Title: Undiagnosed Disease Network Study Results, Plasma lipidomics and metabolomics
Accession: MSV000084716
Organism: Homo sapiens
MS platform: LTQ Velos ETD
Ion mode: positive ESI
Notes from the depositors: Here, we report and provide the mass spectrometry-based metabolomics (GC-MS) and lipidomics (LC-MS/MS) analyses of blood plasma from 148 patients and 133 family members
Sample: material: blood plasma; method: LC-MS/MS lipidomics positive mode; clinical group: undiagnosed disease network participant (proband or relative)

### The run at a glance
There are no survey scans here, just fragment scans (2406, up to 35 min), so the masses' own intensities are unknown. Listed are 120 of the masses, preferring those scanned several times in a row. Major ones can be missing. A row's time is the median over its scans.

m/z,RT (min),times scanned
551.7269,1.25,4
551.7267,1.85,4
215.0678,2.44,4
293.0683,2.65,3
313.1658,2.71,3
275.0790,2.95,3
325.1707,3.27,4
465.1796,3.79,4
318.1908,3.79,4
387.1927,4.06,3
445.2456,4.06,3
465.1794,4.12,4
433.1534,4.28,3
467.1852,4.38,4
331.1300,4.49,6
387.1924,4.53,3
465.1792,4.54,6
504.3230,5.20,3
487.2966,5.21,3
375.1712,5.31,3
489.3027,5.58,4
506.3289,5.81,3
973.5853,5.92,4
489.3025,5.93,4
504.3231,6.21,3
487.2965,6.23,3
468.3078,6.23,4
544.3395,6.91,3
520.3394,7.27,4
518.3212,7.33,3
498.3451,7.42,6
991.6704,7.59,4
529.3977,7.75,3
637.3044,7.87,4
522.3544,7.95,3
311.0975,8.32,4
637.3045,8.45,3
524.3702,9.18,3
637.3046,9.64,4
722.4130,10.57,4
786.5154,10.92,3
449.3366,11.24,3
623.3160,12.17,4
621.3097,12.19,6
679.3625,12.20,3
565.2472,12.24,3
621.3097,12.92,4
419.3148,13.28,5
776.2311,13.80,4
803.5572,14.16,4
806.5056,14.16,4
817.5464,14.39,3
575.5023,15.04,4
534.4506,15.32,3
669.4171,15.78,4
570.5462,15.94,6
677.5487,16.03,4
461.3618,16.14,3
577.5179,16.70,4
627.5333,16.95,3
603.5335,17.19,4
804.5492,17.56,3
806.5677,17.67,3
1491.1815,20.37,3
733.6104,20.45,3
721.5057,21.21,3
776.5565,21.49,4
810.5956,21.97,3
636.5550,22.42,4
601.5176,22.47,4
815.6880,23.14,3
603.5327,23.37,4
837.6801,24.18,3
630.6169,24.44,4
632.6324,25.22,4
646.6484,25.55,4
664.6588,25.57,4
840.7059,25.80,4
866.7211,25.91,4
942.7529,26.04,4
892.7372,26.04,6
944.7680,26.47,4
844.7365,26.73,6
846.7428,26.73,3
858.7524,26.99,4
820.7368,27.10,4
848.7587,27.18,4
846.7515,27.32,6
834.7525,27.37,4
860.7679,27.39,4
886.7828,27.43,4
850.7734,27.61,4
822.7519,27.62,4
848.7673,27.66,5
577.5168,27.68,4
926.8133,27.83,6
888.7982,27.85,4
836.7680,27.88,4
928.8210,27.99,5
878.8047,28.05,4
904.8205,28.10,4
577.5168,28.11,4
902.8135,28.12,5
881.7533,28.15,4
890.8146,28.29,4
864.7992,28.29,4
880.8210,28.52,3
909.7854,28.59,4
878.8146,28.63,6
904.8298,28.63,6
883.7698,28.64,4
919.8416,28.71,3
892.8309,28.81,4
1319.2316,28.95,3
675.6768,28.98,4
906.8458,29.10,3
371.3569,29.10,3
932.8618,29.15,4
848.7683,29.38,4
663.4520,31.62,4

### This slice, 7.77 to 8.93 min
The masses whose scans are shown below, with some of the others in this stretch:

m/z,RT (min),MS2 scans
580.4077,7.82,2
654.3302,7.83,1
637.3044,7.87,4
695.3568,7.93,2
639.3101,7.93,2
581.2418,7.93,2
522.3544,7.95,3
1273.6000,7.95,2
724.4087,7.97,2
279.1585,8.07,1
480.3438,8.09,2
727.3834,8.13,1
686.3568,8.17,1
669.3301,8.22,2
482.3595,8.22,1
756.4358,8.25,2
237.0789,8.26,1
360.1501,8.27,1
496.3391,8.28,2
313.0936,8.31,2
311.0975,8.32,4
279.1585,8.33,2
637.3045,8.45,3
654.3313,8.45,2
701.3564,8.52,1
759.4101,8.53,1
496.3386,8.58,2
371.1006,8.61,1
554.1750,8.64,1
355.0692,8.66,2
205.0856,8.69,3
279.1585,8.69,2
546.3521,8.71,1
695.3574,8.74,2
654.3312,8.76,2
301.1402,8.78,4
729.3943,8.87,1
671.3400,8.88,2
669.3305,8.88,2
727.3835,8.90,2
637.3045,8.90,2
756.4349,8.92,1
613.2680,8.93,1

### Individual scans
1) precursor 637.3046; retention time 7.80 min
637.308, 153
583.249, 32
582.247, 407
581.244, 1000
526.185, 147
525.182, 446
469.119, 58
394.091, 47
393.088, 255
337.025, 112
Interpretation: Ion formula probably C33H51O8P2+.
Structure candidates for C33H50O8P2 [M+H]+, most likely first: CC(C)(C)c1ccc(OP2(=O)OCC3(CO2)COP(=O)(Oc2ccc(C(C)(C)C)cc2C(C)(C)C)OC3)c(C(C)(C)C)c1 (47%); not listed (53%)
Peak formulas, by exact mass: 393.088 = C15H23O8P2+; 469.119 = C21H27O8P2+; 525.182 = C25H35O8P2+; 581.244 = C29H43O8P2+ (loss of C4H8); 637.308 = precursor

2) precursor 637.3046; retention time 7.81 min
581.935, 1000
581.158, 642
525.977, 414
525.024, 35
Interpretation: Ion formula probably C33H51O8P2+. This ion alone may not settle the call. Some main peaks are unassigned, so the spectrum may be mixed.

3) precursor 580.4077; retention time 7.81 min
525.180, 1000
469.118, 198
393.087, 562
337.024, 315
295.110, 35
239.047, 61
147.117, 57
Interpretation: Ion formula probably C28H59N3O7P+. A better scan would help confirm this. Some main peaks are unassigned, so the spectrum may be mixed.

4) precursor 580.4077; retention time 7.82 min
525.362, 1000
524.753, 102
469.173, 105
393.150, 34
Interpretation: Ion formula probably C28H59N3O7P+. A better scan would help confirm this.

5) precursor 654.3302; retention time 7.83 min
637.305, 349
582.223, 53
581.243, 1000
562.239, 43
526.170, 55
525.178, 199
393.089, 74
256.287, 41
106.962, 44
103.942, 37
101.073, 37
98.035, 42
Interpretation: Ion formula probably C33H54NO8P2+.
Structure candidates for C33H50O8P2 [M+NH4]+, most likely first: CC(C)(C)c1ccc(OP2(=O)OCC3(CO2)COP(=O)(Oc2ccc(C(C)(C)C)cc2C(C)(C)C)OC3)c(C(C)(C)C)c1 (33%); not listed (67%)
Peak formulas, by exact mass: 525.178 = C25H35O8P2+; 581.243 = C29H43O8P2+ (loss of C4H11N); 637.305 = C33H51O8P2+ (loss of NH3)

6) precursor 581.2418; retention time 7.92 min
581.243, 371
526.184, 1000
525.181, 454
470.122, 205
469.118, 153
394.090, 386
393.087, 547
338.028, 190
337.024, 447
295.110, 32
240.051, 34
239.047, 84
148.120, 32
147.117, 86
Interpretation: Mass differences fit C4H8 to 525.181. Fragments with one fitting formula: 147.117 C11H15+.

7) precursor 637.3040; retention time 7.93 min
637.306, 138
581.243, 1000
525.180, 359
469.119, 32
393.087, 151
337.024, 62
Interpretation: Ion formula probably C33H51O8P2+. This ion alone may not settle the call.
Peak formulas, by exact mass: 337.024 = C11H15O8P2+; 393.087 = C15H23O8P2+; 525.180 = C25H35O8P2+; 581.243 = C29H43O8P2+ (loss of C4H8); 637.306 = precursor

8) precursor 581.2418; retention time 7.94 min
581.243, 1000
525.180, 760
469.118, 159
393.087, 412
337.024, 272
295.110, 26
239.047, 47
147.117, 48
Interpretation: Mass differences fit C4H8 to 525.180. Fragments with one fitting formula: 147.117 C11H15+.

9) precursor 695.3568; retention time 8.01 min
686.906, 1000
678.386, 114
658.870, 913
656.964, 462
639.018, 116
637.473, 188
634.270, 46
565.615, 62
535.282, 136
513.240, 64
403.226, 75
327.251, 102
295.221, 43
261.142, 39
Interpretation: Ion formula probably C35H57N2O8P2+. This ion alone may not settle the call. Some main peaks are unassigned, so the spectrum may be mixed.

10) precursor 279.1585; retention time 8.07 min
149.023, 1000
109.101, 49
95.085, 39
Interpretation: [M+H]+ of C16H22O4; a weak lead is Dibutyl phthalate, CCCCOC(=O)c1ccccc1C(=O)OCCCC or something close to it. Class: Benzene and substituted derivatives.
Peak formulas, by exact mass: 109.101 = C8H13+; 149.023 = C8H5O3+

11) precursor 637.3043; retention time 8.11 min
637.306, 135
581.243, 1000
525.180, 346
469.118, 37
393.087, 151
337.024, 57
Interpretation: Ion formula probably C33H51O8P2+. This ion alone may not settle the call.
Peak formulas, by exact mass: 337.024 = C11H15O8P2+; 393.087 = C15H23O8P2+; 525.180 = C25H35O8P2+; 581.243 = C29H43O8P2+ (loss of C4H8); 637.306 = precursor

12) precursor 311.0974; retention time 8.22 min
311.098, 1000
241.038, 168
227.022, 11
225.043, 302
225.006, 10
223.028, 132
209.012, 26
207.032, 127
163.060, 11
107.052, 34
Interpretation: Reads as siloxane background ion.

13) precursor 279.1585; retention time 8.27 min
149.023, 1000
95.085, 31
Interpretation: [M+H]+ of C16H22O4; a weak lead is Dibutyl phthalate, CCCCOC(=O)c1ccccc1C(=O)OCCCC or something close to it. Class: Benzene and substituted derivatives.
Peak formulas, by exact mass: 149.023 = C8H5O3+

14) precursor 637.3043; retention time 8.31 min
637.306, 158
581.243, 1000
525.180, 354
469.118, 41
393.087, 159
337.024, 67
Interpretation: Mass differences fit C4H8 to 581.243. Candidate ion formulas, none certain: C29H49O15+ 0.83. Top candidate: [M+H]+ of C29H48O15. If C29H49O15+: fragment formulas: 581.243 C25H41O15+, 525.180 C21H33O15+, 469.118 C17H25O15+, 393.087 C11H21O15+.

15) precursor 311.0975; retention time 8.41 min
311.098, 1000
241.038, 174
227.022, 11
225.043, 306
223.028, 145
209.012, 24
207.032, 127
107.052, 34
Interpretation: Reads as siloxane background ion.

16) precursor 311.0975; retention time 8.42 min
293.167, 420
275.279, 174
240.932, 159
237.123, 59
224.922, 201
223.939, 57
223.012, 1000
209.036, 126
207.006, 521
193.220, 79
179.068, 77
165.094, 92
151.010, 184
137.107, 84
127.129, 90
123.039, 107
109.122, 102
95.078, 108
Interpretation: Reads as siloxane background ion. A better scan would help confirm this.

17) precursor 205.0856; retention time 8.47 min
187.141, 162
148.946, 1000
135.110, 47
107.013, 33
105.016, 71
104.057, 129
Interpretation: Ion formula probably C12H13O3+. A better scan would help confirm this. Some main peaks are unassigned, so the spectrum may be mixed.

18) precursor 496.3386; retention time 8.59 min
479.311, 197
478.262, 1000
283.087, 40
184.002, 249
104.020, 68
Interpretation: Ion formula probably C24H51NO7P+. A better scan would help confirm this. Some main peaks are unassigned, so the spectrum may be mixed.

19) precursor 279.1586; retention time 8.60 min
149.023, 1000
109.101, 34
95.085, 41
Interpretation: [M+H]+ of C16H22O4; a weak lead is Dibutyl phthalate, CCCCOC(=O)c1ccccc1C(=O)OCCCC or something close to it. Class: Benzene and substituted derivatives.
Peak formulas, by exact mass: 95.085 = C7H11+; 149.023 = C8H5O3+

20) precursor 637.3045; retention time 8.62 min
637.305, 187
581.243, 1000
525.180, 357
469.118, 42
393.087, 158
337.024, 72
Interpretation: Mass differences fit C4H8 to 581.243. Candidate ion formulas, none certain: C29H49O15+ 0.88. Top candidate: [M+H]+ of C29H48O15. If C29H49O15+: peaks explained: 581.243 C25H41O15+, 525.180 C21H33O15+, 469.118 C17H25O15+, 393.087 C11H21O15+.

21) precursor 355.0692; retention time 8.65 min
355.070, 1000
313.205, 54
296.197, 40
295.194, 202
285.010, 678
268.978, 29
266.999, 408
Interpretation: Reads as siloxane background ion.

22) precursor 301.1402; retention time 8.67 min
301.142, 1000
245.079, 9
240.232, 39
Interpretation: Ion formula probably C16H22NaO4+. A better scan would help confirm this.

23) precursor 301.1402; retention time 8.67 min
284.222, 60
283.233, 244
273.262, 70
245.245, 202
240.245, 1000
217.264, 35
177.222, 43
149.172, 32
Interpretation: Ion formula probably C16H22NaO4+. A better scan would help confirm this.

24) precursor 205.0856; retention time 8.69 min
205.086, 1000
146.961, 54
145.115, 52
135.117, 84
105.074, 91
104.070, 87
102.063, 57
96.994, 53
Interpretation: Ion formula probably C12H13O3+. A better scan would help confirm this.

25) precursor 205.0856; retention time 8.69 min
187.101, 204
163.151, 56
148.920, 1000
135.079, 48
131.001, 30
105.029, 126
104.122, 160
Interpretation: Ion formula probably C12H13O3+. A better scan would help confirm this. Some main peaks are unassigned, so the spectrum may be mixed.

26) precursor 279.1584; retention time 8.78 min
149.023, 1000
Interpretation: [M+H]+ of C16H22O4; a weak lead is Dibutyl phthalate, CCCCOC(=O)c1ccccc1C(=O)OCCCC or something close to it. Class: Benzene and substituted derivatives.
Peak formulas, by exact mass: 149.023 = C8H5O3+

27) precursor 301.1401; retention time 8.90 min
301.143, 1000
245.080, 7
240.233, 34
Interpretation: Ion formula C16H22NaO4+; adduct and structure open. A better scan would help confirm this.

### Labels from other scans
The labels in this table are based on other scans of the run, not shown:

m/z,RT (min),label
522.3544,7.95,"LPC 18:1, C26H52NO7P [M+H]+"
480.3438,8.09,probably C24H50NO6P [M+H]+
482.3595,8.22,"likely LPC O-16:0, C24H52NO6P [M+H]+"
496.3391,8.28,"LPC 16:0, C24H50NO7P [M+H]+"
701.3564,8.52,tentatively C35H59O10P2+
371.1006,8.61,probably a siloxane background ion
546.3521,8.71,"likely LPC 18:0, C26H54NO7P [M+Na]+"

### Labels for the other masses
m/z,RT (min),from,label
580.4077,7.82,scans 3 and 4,tentatively C28H59N3O7P+ (the spectrum may be mixed)
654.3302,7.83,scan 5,tentatively C33H54NO8P2+
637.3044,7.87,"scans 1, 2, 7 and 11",tentatively C33H51O8P2+
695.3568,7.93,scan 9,tentatively C35H57N2O8P2+ (the spectrum may be mixed)
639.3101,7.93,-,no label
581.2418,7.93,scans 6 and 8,no label
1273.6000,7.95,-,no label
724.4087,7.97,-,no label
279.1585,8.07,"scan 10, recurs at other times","tentatively Dibutyl phthalate or an isomer, C16H22O4 [M+H]+, usually a lab contaminant (perhaps background, or a peak's tail)"
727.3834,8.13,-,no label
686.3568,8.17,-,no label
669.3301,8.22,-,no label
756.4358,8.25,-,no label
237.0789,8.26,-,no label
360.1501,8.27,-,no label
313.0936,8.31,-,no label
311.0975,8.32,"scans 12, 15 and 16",probably a siloxane background ion
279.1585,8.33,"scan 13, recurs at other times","tentatively Dibutyl phthalate or an isomer, C16H22O4 [M+H]+, usually a lab contaminant (perhaps background, or a peak's tail)"
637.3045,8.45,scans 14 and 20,no label
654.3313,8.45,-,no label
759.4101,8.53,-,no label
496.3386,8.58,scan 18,tentatively C24H51NO7P+ (the spectrum may be mixed)
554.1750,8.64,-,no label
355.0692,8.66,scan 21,probably a siloxane background ion
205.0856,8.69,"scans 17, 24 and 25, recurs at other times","tentatively C12H13O3+ (the spectrum may be mixed) (perhaps background, or a peak's tail)"
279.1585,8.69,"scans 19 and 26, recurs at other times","tentatively Dibutyl phthalate or an isomer, C16H22O4 [M+H]+, usually a lab contaminant (perhaps background, or a peak's tail)"
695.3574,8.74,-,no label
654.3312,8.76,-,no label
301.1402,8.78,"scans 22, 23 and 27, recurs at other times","tentatively C16H22NaO4+ (perhaps background, or a peak's tail)"
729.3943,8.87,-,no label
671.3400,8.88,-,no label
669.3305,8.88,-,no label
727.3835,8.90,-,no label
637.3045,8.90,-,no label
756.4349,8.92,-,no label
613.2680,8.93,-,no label